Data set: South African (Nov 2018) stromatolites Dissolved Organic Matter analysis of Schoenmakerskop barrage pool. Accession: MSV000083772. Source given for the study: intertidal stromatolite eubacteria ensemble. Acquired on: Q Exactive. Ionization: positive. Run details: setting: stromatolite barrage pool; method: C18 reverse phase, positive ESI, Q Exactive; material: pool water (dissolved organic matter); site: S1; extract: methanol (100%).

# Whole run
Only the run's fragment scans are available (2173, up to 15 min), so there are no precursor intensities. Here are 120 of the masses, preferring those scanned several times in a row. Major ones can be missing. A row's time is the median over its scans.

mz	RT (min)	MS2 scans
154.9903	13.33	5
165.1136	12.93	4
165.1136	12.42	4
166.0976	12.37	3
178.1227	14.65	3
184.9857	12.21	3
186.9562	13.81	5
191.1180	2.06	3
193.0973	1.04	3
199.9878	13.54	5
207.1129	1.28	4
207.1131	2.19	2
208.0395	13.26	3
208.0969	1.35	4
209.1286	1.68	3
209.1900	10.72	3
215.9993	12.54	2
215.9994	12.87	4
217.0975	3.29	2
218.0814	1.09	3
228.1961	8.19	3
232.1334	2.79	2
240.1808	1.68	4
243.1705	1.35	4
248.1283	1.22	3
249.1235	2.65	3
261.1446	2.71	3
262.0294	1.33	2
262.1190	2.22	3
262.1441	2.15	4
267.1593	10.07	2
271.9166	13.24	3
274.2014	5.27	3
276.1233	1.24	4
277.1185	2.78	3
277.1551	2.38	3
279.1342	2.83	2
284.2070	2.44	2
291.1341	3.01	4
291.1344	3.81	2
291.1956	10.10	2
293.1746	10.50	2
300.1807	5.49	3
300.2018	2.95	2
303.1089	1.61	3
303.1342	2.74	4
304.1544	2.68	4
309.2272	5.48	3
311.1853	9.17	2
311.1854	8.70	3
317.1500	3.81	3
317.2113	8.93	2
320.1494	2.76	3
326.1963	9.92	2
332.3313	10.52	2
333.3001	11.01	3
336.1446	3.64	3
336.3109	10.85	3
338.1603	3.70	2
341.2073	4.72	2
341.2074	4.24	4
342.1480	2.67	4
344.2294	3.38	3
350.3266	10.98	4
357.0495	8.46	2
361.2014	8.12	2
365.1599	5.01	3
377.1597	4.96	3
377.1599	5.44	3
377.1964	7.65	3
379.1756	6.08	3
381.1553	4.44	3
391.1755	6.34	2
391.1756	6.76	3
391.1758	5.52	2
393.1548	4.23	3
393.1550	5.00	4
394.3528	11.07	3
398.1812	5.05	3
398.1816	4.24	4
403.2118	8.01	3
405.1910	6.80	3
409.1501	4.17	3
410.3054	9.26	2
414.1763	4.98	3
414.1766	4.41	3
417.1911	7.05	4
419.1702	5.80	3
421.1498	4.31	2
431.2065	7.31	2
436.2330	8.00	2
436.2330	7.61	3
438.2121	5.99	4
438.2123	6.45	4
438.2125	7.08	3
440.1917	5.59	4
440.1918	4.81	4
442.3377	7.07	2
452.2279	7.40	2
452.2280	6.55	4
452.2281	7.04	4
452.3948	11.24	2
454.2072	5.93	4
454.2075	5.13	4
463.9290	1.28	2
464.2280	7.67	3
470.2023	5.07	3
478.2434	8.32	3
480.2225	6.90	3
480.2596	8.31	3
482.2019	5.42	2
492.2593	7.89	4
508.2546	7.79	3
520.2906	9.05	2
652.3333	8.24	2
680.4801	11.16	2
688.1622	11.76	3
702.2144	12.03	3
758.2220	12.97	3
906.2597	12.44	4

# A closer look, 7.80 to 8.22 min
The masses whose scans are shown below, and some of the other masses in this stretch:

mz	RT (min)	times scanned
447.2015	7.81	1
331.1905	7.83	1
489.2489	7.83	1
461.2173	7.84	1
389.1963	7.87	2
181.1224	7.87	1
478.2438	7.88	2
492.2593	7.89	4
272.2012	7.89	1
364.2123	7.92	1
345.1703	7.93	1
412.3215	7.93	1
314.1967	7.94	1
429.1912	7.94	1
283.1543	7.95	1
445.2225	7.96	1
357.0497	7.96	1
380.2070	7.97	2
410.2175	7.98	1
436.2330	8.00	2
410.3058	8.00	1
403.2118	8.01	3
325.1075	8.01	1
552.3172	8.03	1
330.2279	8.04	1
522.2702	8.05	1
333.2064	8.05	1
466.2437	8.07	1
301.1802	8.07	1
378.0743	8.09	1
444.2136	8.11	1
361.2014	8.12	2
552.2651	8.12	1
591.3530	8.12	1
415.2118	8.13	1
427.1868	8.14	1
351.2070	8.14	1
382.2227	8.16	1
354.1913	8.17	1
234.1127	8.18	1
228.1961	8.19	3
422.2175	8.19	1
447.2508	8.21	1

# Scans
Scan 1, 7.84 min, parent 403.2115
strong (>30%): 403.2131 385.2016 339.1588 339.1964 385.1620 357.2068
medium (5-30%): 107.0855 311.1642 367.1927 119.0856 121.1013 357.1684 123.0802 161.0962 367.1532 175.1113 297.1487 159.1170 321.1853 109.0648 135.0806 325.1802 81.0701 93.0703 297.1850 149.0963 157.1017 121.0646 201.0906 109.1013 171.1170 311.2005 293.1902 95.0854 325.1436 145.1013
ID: Ion formula C23H31O6+; adduct and structure open.
Peak formulas, by exact mass:
  81.0701 C6H9+
  93.0703 C7H9+
  95.0854 C7H11+
  107.0855 C8H11+
  109.0648 C7H9O+
  109.1013 C8H13+
  119.0856 C9H11+
  121.0646 C8H9O+
  121.1013 C9H13+
  123.0802 C8H11O+
  135.0806 C9H11O+
  145.1013 C11H13+
  149.0963 C10H13O+
  157.1017 C12H13+
  159.1170 C12H15+
  161.0962 C11H13O+
  171.1170 C13H15+
  175.1113 C12H15O+
  201.0906 C13H13O2+
  293.1902 C21H25O+ loss of C2H6O5
  297.1487 C19H21O3+ loss of C4H10O3
  297.1850 C20H25O2+ loss of C3H6O4
  311.1642 C20H23O3+ loss of C3H8O3
  311.2005 C21H27O2+ loss of C2H4O4
  321.1853 C22H25O2+
  325.1436 C20H21O4+
  325.1802 C21H25O3+ loss of C2H6O3
  339.1588 C21H23O4+
  339.1964 C22H27O3+ loss of CH2O2 + H2O
  357.2068 C22H29O4+ loss of CH2O2
  385.2016 C23H29O5+ loss of H2O
  403.2131 C23H31O6+ (precursor)

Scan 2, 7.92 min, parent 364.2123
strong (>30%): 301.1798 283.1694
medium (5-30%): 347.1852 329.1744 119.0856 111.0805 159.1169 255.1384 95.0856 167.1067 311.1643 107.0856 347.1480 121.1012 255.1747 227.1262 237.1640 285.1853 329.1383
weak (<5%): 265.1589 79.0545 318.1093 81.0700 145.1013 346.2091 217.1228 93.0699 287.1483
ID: C20H30NO5+; most likely C20H26O5 as [M+NH4]+. No structure assigned.
Peak formulas, by exact mass:
  95.0856 C7H11+
  107.0856 C8H11+
  111.0805 C7H11O+
  119.0856 C9H11+
  121.1012 C9H13+
  159.1169 C12H15+
  167.1067 C10H15O2+ loss of C10H15NO3
  237.1640 C18H21+
  255.1384 C17H19O2+
  255.1747 C18H23O+ loss of C2H7NO4
  265.1589 C19H21O+
  283.1694 C19H23O2+
  285.1853 C19H25O2+ loss of CH5NO3
  301.1798 C19H25O3+ loss of CH5NO2
  311.1643 C20H23O3+ loss of 2 H2O + NH3
  329.1744 C20H25O4+ loss of H2O + NH3
  347.1852 C20H27O5+ loss of NH3

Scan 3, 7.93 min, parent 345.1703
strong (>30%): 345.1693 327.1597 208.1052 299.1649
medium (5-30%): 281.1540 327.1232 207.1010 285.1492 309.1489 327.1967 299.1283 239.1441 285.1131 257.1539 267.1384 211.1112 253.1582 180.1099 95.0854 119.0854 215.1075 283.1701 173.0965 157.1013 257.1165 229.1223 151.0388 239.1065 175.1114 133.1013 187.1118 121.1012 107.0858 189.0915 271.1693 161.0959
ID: Ion formula C20H25O5+; adduct and structure open.
Peak formulas, by exact mass:
  95.0854 C7H11+
  107.0858 C8H11+
  119.0854 C9H11+
  121.1012 C9H13+
  133.1013 C10H13+
  151.0388 C8H7O3+ loss of C12H18O2
  157.1013 C12H13+ loss of C8H12O5
  161.0959 C11H13O+ loss of C9H12O4
  173.0965 C12H13O+ loss of C8H12O4
  175.1114 C12H15O+ loss of C8H10O4
  187.1118 C13H15O+ loss of C7H10O4
  189.0915 C12H13O2+ loss of C8H12O3
  207.1010 C12H15O3+ loss of C8H10O2
  211.1112 C15H15O+ loss of C5H10O4
  215.1075 C14H15O2+ loss of C6H10O3
  229.1223 C15H17O2+ loss of C5H8O3
  239.1065 C16H15O2+ loss of C4H10O3
  253.1582 C18H21O+ loss of C2H4O4
  257.1165 C16H17O3+ loss of C4H8O2
  257.1539 C17H21O2+ loss of C3H4O3
  267.1384 C18H19O2+ loss of C2H6O3
  271.1693 C18H23O2+ loss of C2H2O3
  281.1540 C19H21O2+ loss of CH2O2 + H2O
  283.1701 C19H23O2+ loss of CH2O3
  285.1492 C18H21O3+ loss of C2H4O2
  299.1283 C18H19O4+ loss of C2H6O
  299.1649 C19H23O3+ loss of CH2O2
  309.1489 C20H21O3+ loss of 2 H2O
  327.1597 C20H23O4+ loss of H2O
  345.1693 C20H25O5+ (precursor)

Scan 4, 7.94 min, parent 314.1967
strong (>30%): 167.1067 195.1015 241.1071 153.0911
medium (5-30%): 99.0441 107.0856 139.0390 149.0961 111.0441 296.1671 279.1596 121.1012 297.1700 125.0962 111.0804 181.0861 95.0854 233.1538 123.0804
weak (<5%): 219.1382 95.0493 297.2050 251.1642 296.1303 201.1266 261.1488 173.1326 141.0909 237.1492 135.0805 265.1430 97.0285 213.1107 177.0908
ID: Ion formula C16H28NO5+; adduct and structure open.
Peak formulas, by exact mass:
  95.0493 C6H7O+
  95.0854 C7H11+
  99.0441 C5H7O2+
  107.0856 C8H11+
  111.0441 C6H7O2+
  111.0804 C7H11O+
  121.1012 C9H13+ loss of C7H15NO5
  123.0804 C8H11O+ loss of C8H17NO4
  125.0962 C8H13O+ loss of C8H15NO4
  139.0390 C7H7O3+ loss of C9H21NO2
  149.0961 C10H13O+ loss of C6H15NO4
  153.0911 C9H13O2+ loss of C7H15NO3
  167.1067 C10H15O2+ loss of C6H13NO3
  181.0861 C10H13O3+ loss of C6H15NO2
  195.1015 C11H15O3+ loss of C5H13NO2
  219.1382 C14H19O2+
  233.1538 C15H21O2+
  241.1071 C12H17O5+ loss of C4H11N
  251.1642 C15H23O3+ loss of CH5NO2
  279.1596 C16H23O4+ loss of H2O + NH3
  297.1700 C16H25O5+ loss of NH3

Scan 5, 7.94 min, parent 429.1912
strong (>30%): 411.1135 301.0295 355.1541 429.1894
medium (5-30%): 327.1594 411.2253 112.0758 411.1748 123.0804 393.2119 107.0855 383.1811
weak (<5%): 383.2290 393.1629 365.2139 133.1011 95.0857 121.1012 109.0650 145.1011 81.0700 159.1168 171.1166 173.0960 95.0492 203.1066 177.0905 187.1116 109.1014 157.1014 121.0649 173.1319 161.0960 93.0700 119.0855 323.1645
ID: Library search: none. No confident formula. Small ions: 123.0804 C8H11O+, 112.0758 C6H10NO+, 107.0855 C8H11+.

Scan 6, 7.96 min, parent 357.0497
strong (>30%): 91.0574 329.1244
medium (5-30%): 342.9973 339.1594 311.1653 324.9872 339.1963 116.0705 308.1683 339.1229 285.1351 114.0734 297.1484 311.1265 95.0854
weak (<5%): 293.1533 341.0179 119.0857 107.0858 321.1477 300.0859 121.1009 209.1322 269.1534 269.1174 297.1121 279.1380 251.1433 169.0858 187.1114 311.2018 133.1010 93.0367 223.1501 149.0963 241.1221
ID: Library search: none. No confident formula. Small ions: 116.0705 C5H10NO2+, 95.0854 C7H11+.

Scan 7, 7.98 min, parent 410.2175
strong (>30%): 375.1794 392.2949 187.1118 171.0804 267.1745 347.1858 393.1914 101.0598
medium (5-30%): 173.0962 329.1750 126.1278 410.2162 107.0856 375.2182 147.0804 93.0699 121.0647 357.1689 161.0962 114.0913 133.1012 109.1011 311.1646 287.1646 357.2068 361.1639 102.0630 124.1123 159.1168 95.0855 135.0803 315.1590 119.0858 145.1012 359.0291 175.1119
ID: Ion formula C21H32NO7+; adduct and structure open.
Peak formulas, by exact mass:
  93.0699 C7H9+
  95.0855 C7H11+
  101.0598 C5H9O2+
  107.0856 C8H11+
  109.1011 C8H13+
  119.0858 C9H11+
  121.0647 C8H9O+
  133.1012 C10H13+
  135.0803 C9H11O+
  145.1012 C11H13+
  147.0804 C10H11O+
  159.1168 C12H15+
  161.0962 C11H13O+
  171.0804 C12H11O+
  173.0962 C12H13O+
  175.1119 C12H15O+
  187.1118 C13H15O+
  267.1745 C19H23O+
  287.1646 C18H23O3+ loss of C3H9NO4
  311.1646 C20H23O3+
  315.1590 C19H23O4+
  329.1750 C20H25O4+
  347.1858 C20H27O5+ loss of CH5NO2
  357.1689 C21H25O5+ loss of 2 H2O + NH3
  361.1639 C20H25O6+
  375.1794 C21H27O6+ loss of H2O + NH3
  393.1914 C21H29O7+ loss of NH3
  410.2162 C21H32NO7+ (precursor)

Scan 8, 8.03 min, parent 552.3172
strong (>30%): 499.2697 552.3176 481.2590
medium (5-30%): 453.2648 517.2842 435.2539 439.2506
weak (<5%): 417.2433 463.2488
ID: C29H46NO9+; most likely C29H42O9 as [M+NH4]+. No structure assigned.
Peak formulas, by exact mass:
  417.2433 C28H33O3+
  435.2539 C28H35O4+
  453.2648 C28H37O5+
  481.2590 C29H37O6+
  499.2697 C29H39O7+ loss of 2 H2O + NH3
  552.3176 C29H46NO9+ (precursor)

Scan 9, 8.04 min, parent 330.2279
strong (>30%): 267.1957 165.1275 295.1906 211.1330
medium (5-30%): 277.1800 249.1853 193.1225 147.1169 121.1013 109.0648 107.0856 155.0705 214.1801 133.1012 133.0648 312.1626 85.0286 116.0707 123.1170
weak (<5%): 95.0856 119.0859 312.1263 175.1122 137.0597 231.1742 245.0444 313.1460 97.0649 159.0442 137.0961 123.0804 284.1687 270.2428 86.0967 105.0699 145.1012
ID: C17H32NO5+; most likely C17H28O5 as [M+NH4]+. No structure assigned.
Peak formulas, by exact mass:
  85.0286 C4H5O2+
  95.0856 C7H11+
  107.0856 C8H11+
  109.0648 C7H9O+
  119.0859 C9H11+
  121.1013 C9H13+
  123.1170 C9H15+
  133.0648 C9H9O+
  133.1012 C10H13+
  137.0597 C8H9O2+
  147.1169 C11H15+
  155.0705 C8H11O3+ loss of C9H21NO2
  165.1275 C11H17O+ loss of C6H15NO4
  175.1122 C12H15O+
  211.1330 C12H19O3+ loss of C5H13NO2
  214.1801 C12H24NO2+ loss of C5H8O3
  231.1742 C16H23O+
  249.1853 C16H25O2+
  267.1957 C16H27O3+ loss of CH5NO2
  277.1800 C17H25O3+ loss of 2 H2O + NH3
  295.1906 C17H27O4+ loss of H2O + NH3

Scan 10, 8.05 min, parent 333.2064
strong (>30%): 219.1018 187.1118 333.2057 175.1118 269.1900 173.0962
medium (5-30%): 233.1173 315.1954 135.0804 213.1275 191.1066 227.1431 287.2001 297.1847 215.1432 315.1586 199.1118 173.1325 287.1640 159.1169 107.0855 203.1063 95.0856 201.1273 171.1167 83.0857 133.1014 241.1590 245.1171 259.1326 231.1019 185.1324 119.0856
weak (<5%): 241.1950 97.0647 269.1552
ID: Ion formula C20H29O4+; adduct and structure open.
Peak formulas, by exact mass:
  83.0857 C6H11+
  95.0856 C7H11+
  97.0647 C6H9O+
  107.0855 C8H11+
  119.0856 C9H11+
  133.1014 C10H13+
  135.0804 C9H11O+ loss of C11H18O3
  159.1169 C12H15+ loss of C8H14O4
  171.1167 C13H15+ loss of C7H14O4
  173.0962 C12H13O+ loss of C8H16O3
  173.1325 C13H17+ loss of C7H12O4
  175.1118 C12H15O+ loss of C8H14O3
  185.1324 C14H17+ loss of C6H12O4
  187.1118 C13H15O+ loss of C7H14O3
  191.1066 C12H15O2+ loss of C8H14O2
  199.1118 C14H15O+ loss of C6H14O3
  201.1273 C14H17O+ loss of C6H12O3
  203.1063 C13H15O2+ loss of C7H14O2
  213.1275 C15H17O+ loss of C5H12O3
  215.1432 C15H19O+ loss of C5H10O3
  219.1018 C13H15O3+ loss of C7H14O
  227.1431 C16H19O+ loss of C4H10O3
  231.1019 C14H15O3+ loss of C6H14O
  233.1173 C14H17O3+ loss of C6H12O
  241.1590 C17H21O+ loss of C3H8O3
  241.1950 C18H25+ loss of C2H4O4
  245.1171 C15H17O3+ loss of C5H12O
  259.1326 C16H19O3+ loss of C4H10O
  269.1900 C19H25O+ loss of CH2O2 + H2O
  287.1640 C18H23O3+ loss of C2H6O
  287.2001 C19H27O2+ loss of CH2O2
  297.1847 C20H25O2+ loss of 2 H2O
  315.1954 C20H27O3+ loss of H2O
  333.2057 C20H29O4+ (precursor)

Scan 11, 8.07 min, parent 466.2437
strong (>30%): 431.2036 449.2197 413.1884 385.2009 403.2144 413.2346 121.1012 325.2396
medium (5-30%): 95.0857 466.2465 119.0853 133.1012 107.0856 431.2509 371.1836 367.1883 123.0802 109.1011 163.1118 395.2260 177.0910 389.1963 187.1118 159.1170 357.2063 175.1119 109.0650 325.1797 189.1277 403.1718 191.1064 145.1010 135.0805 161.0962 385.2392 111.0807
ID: Ion formula C24H36NO8+; adduct and structure open.
Peak formulas, by exact mass:
  95.0857 C7H11+
  107.0856 C8H11+
  109.0650 C7H9O+
  109.1011 C8H13+
  111.0807 C7H11O+
  119.0853 C9H11+
  121.1012 C9H13+
  123.0802 C8H11O+
  133.1012 C10H13+
  135.0805 C9H11O+
  145.1010 C11H13+
  159.1170 C12H15+
  161.0962 C11H13O+
  163.1118 C11H15O+
  175.1119 C12H15O+
  177.0910 C11H13O2+
  187.1118 C13H15O+
  189.1277 C13H17O+
  191.1064 C12H15O2+
  325.1797 C21H25O3+
  325.2396 C22H31NO+•
  357.2063 C22H29O4+ loss of C2H7NO4
  385.2009 C23H29O5+
  389.1963 C22H29O6+ loss of C2H7NO2
  466.2465 C24H36NO8+ (precursor)

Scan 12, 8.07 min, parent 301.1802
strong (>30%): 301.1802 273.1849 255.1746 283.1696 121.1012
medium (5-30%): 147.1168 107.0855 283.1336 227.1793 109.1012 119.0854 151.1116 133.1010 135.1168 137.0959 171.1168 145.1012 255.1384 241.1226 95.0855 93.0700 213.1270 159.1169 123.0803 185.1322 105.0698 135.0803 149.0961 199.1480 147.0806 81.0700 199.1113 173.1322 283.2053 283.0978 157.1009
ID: Ion formula C19H25O3+; adduct and structure open.
Peak formulas, by exact mass:
  81.0700 C6H9+
  93.0700 C7H9+
  95.0855 C7H11+
  105.0698 C8H9+ loss of C11H16O3
  107.0855 C8H11+ loss of C11H14O3
  109.1012 C8H13+ loss of C11H12O3
  119.0854 C9H11+ loss of C10H14O3
  121.1012 C9H13+ loss of C10H12O3
  123.0803 C8H11O+ loss of C11H14O2
  133.1010 C10H13+ loss of C9H12O3
  135.0803 C9H11O+ loss of C10H14O2
  135.1168 C10H15+ loss of C9H10O3
  137.0959 C9H13O+ loss of C10H12O2
  145.1012 C11H13+ loss of C8H12O3
  147.0806 C10H11O+ loss of C9H14O2
  147.1168 C11H15+ loss of C8H10O3
  149.0961 C10H13O+ loss of C9H12O2
  151.1116 C10H15O+ loss of C9H10O2
  157.1009 C12H13+ loss of C7H12O3
  159.1169 C12H15+ loss of C7H10O3
  171.1168 C13H15+ loss of C6H10O3
  173.1322 C13H17+ loss of C6H8O3
  185.1322 C14H17+ loss of C5H8O3
  199.1113 C14H15O+ loss of C5H10O2
  199.1480 C15H19+ loss of C4H6O3
  213.1270 C15H17O+ loss of C4H8O2
  227.1793 C17H23+ loss of C2H2O3
  241.1226 C16H17O2+ loss of C3H8O
  255.1384 C17H19O2+ loss of C2H6O
  255.1746 C18H23O+ loss of CH2O2
  273.1849 C18H25O2+ loss of CO
  283.1696 C19H23O2+ loss of H2O
  301.1802 C19H25O3+ (precursor)

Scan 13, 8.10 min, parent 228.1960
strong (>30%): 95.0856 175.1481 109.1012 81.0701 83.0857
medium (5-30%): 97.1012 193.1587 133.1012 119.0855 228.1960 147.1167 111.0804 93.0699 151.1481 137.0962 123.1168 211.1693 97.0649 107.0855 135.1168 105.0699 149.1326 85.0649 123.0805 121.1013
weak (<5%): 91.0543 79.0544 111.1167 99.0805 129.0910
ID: Ion formula C13H26NO2+; adduct and structure open.
Peak formulas, by exact mass:
  79.0544 C6H7+
  81.0701 C6H9+ loss of C7H17NO2
  83.0857 C6H11+ loss of C7H15NO2
  85.0649 C5H9O+ loss of C8H17NO
  91.0543 C7H7+
  93.0699 C7H9+
  95.0856 C7H11+ loss of C6H15NO2
  97.0649 C6H9O+ loss of C7H17NO
  97.1012 C7H13+ loss of C6H13NO2
  105.0699 C8H9+
  107.0855 C8H11+
  109.1012 C8H13+ loss of C5H13NO2
  111.0804 C7H11O+ loss of C6H15NO
  111.1167 C8H15+ loss of C5H11NO2
  119.0855 C9H11+
  121.1013 C9H13+
  123.0805 C8H11O+
  123.1168 C9H15+ loss of C4H11NO2
  133.1012 C10H13+
  135.1168 C10H15+
  147.1167 C11H15+
  149.1326 C11H17+
  151.1481 C11H19+ loss of C2H7NO2
  175.1481 C13H19+ loss of 2 H2O + NH3
  193.1587 C13H21O+ loss of H2O + NH3
  211.1693 C13H23O2+ loss of NH3
  228.1960 C13H26NO2+ (precursor)

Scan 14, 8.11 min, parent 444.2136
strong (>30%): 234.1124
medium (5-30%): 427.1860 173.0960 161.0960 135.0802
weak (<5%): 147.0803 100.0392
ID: Ion formula C23H30N3O6+; adduct and structure open. Class: Benzene and substituted derivatives.
Peak formulas, by exact mass:
  135.0802 C9H11O+
  147.0803 C10H11O+
  161.0960 C11H13O+
  173.0960 C12H13O+
  234.1124 C13H16NO3+
  427.1860 C23H27N2O6+ loss of NH3

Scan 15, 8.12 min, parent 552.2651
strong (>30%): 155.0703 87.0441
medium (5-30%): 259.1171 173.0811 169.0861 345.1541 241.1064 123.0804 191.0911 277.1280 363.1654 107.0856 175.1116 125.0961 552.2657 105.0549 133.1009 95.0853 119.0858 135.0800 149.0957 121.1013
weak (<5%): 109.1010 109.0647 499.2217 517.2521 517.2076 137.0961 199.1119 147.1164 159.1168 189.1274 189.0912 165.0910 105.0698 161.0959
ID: C24H42NO13+; most likely C24H38O13 as [M+NH4]+. No structure assigned.
Chance of each structure for C24H38O13 [M+NH4]+:
  CC(O)CC(=O)OC(C)CC(=O)OC(C)CC(=O)OC(C)CC(=O)OC(C)CC(=O)OC(C)CC(=O)O, p=50%
  something else, p=50%
Peak formulas, by exact mass:
  87.0441 C4H7O2+
  95.0853 C7H11+
  105.0549 C4H9O3+
  107.0856 C8H11+
  109.0647 C7H9O+
  109.1010 C8H13+
  119.0858 C9H11+
  121.1013 C9H13+
  123.0804 C8H11O+
  125.0961 C8H13O+
  133.1009 C10H13+
  135.0800 C9H11O+
  137.0961 C9H13O+
  147.1164 C11H15+
  149.0957 C10H13O+
  155.0703 C8H11O3+
  159.1168 C12H15+
  169.0861 C9H13O3+
  173.0811 C8H13O4+
  175.1116 C12H15O+
  189.0912 C12H13O2+
  189.1274 C13H17O+
  191.0911 C8H15O5+
  199.1119 C14H15O+
  241.1064 C12H17O5+
  259.1171 C12H19O6+
  277.1280 C12H21O7+
  345.1541 C16H25O8+
  363.1654 C16H27O9+ loss of C8H15NO4
  552.2657 C24H42NO13+ (precursor)

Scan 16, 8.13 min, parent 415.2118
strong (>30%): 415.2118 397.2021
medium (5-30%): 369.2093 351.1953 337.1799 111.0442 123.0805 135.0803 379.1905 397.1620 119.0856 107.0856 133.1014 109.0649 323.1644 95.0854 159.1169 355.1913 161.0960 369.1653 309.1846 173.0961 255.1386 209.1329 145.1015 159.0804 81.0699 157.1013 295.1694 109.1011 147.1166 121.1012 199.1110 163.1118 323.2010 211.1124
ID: Ion formula C24H31O6+; adduct and structure open.
Peak formulas, by exact mass:
  81.0699 C6H9+
  95.0854 C7H11+
  107.0856 C8H11+
  109.0649 C7H9O+
  109.1011 C8H13+
  111.0442 C6H7O2+
  119.0856 C9H11+
  121.1012 C9H13+
  123.0805 C8H11O+
  133.1014 C10H13+
  135.0803 C9H11O+
  145.1015 C11H13+
  147.1166 C11H15+
  157.1013 C12H13+
  159.0804 C11H11O+
  159.1169 C12H15+
  161.0960 C11H13O+
  163.1118 C11H15O+
  173.0961 C12H13O+
  199.1110 C14H15O+
  209.1329 C16H17+
  211.1124 C15H15O+
  255.1386 C17H19O2+ loss of C7H12O4
  295.1694 C20H23O2+ loss of C4H8O4
  309.1846 C21H25O2+ loss of C3H6O4
  323.1644 C21H23O3+ loss of C3H8O3
  323.2010 C22H27O2+ loss of C2H4O4
  337.1799 C22H25O3+ loss of C2H6O3
  351.1953 C23H27O3+ loss of CH2O2 + H2O
  355.1913 C22H27O4+ loss of C2H4O2
  379.1905 C24H27O4+ loss of 2 H2O
  397.2021 C24H29O5+ loss of H2O
  415.2118 C24H31O6+ (precursor)

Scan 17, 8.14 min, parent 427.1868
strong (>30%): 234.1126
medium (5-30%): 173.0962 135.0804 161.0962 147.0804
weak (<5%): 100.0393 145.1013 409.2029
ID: Tentatively CC(C)(c1ccc(OCC2CNC(=O)O2)cc1)c1ccc(OCC2CNC(=O)O2)cc1 (C23H26N2O6, [M+H]+).
Chance of each structure for C23H26N2O6 [M+H]+:
  CC(C)(c1ccc(OCC2CNC(=O)O2)cc1)c1ccc(OCC2CNC(=O)O2)cc1, p=55%
  something else, p=45%
Peak formulas, by exact mass:
  100.0393 C4H6NO2+
  135.0804 C9H11O+
  147.0804 C10H11O+
  161.0962 C11H13O+
  173.0962 C12H13O+
  234.1126 C13H16NO3+ loss of C10H11NO3

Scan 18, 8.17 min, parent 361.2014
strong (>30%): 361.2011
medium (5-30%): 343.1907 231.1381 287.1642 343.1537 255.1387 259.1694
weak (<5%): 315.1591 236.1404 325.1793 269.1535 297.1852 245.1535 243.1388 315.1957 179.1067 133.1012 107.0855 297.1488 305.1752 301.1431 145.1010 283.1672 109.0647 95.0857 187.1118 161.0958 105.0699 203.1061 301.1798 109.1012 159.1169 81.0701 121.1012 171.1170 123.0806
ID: Ion formula C21H29O5+; adduct and structure open.
Peak formulas, by exact mass:
  81.0701 C6H9+
  95.0857 C7H11+
  105.0699 C8H9+
  107.0855 C8H11+
  109.0647 C7H9O+
  109.1012 C8H13+
  121.1012 C9H13+
  123.0806 C8H11O+
  133.1012 C10H13+
  145.1010 C11H13+
  159.1169 C12H15+
  161.0958 C11H13O+
  171.1170 C13H15+ loss of C8H14O5
  179.1067 C11H15O2+ loss of C10H14O3
  187.1118 C13H15O+ loss of C8H14O4
  203.1061 C13H15O2+ loss of C8H14O3
  231.1381 C15H19O2+ loss of C6H10O3
  236.1404 C14H20O3+•
  243.1388 C16H19O2+ loss of C5H10O3
  245.1535 C16H21O2+ loss of C5H8O3
  255.1387 C17H19O2+ loss of C4H10O3
  259.1694 C17H23O2+ loss of C4H6O3
  269.1535 C18H21O2+ loss of C3H8O3
  287.1642 C18H23O3+ loss of C3H6O2
  297.1488 C19H21O3+
  297.1852 C20H25O2+ loss of CH2O2 + H2O
  301.1431 C18H21O4+ loss of C3H8O
  301.1798 C19H25O3+ loss of C2H4O2
  305.1752 C18H25O4+ loss of C3H4O
  315.1591 C19H23O4+ loss of C2H6O
  315.1957 C20H27O3+ loss of CH2O2
  325.1793 C21H25O3+ loss of 2 H2O
  343.1907 C21H27O4+ loss of H2O
  361.2011 C21H29O5+ (precursor)

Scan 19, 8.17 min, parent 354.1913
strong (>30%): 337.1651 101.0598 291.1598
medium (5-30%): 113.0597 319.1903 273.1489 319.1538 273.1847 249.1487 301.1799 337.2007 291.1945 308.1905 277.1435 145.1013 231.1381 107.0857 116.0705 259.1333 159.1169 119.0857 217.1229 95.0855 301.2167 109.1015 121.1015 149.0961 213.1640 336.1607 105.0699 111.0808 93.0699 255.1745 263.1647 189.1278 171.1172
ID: Ion formula C18H28NO6+; adduct and structure open.
Peak formulas, by exact mass:
  93.0699 C7H9+
  95.0855 C7H11+
  101.0598 C5H9O2+
  105.0699 C8H9+
  107.0857 C8H11+
  109.1015 C8H13+
  111.0808 C7H11O+
  113.0597 C6H9O2+
  119.0857 C9H11+
  121.1015 C9H13+
  145.1013 C11H13+
  149.0961 C10H13O+
  159.1169 C12H15+ loss of C6H13NO6
  171.1172 C13H15+ loss of C5H13NO6
  189.1278 C13H17O+ loss of C5H11NO5
  213.1640 C16H21+ loss of C2H7NO6
  217.1229 C14H17O2+ loss of C4H11NO4
  231.1381 C15H19O2+ loss of C3H9NO4
  249.1487 C15H21O3+ loss of C3H7NO3
  259.1333 C16H19O3+
  263.1647 C16H23O3+ loss of C2H5NO3
  273.1489 C17H21O3+
  277.1435 C16H21O4+ loss of C2H7NO2
  291.1598 C17H23O4+ loss of CH5NO2
  319.1538 C18H23O5+ loss of H2O + NH3
  337.1651 C18H25O6+ loss of NH3

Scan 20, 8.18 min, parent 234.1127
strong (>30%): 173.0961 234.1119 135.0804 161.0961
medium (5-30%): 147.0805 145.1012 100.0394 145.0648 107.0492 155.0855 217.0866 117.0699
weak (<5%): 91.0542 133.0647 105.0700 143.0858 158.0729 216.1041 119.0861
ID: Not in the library, but it fragments like Metaxalone (Cc1cc(C)cc(OCC2CNC(=O)O2)c1) offset by +12.0000 = +C. (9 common, 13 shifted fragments) So [M+H]+ of C13H15NO3. The scaffold is a hypothesis.
Peak formulas, by exact mass:
  91.0542 C7H7+ loss of C6H9NO3
  100.0394 C4H6NO2+ loss of C9H10O
  105.0700 C8H9+ loss of C5H7NO3
  107.0492 C7H7O+ loss of C6H9NO2
  117.0699 C9H9+ loss of C4H7NO3
  119.0861 C9H11+ loss of C4H5NO3
  135.0804 C9H11O+ loss of C4H5NO2
  143.0858 C11H11+ loss of C2H5NO3
  145.0648 C10H9O+ loss of C3H7NO2
  145.1012 C11H13+ loss of C2H3NO3
  147.0805 C10H11O+ loss of C3H5NO2
  155.0855 C12H11+ loss of CH5NO3
  161.0961 C11H13O+ loss of C2H3NO2
  173.0961 C12H13O+ loss of CH3NO2
  234.1119 C13H16NO3+ (precursor)

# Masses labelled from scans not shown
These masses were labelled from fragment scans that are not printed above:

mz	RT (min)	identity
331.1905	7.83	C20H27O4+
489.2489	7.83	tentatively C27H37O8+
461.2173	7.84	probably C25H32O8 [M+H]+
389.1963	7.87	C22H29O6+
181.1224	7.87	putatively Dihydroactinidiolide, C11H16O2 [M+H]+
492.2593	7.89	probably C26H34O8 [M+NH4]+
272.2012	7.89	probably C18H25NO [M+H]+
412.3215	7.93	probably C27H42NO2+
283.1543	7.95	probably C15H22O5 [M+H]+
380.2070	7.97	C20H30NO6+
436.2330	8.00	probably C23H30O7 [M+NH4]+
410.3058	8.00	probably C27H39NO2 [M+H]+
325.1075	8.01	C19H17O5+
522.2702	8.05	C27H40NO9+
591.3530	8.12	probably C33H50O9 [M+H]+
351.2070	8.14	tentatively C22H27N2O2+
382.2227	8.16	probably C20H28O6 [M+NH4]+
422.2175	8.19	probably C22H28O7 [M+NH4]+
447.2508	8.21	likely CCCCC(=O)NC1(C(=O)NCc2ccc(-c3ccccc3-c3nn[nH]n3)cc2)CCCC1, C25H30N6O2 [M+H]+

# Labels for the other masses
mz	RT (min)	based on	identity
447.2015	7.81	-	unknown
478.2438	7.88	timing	probably [M+NH4]+ of the molecule that gives 461.2173 (C25H32O8)
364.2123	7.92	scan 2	probably C20H26O5 [M+NH4]+
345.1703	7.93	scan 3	C20H25O5+
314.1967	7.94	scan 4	C16H28NO5+
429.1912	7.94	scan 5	unknown
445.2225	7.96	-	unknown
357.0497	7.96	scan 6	unknown
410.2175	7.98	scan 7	C21H32NO7+
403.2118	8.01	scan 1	C23H31O6+
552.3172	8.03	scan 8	probably C29H42O9 [M+NH4]+
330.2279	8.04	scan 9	probably C17H28O5 [M+NH4]+
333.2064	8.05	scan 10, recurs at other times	C20H29O4+ (perhaps background, or a peak's tail)
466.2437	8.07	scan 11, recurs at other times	C24H36NO8+ (perhaps background, or a peak's tail)
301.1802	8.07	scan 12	C19H25O3+
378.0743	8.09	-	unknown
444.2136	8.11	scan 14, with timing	probably [M+NH4]+ of the molecule that gives 427.1868 (C23H26N2O6), usually a lab contaminant
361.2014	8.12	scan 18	C21H29O5+
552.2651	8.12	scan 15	probably C24H38O13 [M+NH4]+
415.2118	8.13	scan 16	C24H31O6+
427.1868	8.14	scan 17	tentatively CC(C)(c1ccc(OCC2CNC(=O)O2)cc1)c1ccc(OCC2CNC(=O)O2)cc1, C23H26N2O6 [M+H]+, usually a lab contaminant
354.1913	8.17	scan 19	C18H28NO6+
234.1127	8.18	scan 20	probably C13H15NO3 [M+H]+
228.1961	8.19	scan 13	C13H26NO2+

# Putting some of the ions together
- At 7.84 min, 2 masses probably come from one molecule, C25H32O8: 461.2173 [M+H]+ and 478.2438 [M+NH4]+.
- At 8.14 min, 2 masses probably come from one molecule, tentatively CC(C)(c1ccc(OCC2CNC(=O)O2)cc1)c1ccc(OCC2CNC(=O)O2)cc1 (C23H26N2O6), usually a lab contaminant: 427.1868 [M+H]+ and 444.2136 [M+NH4]+.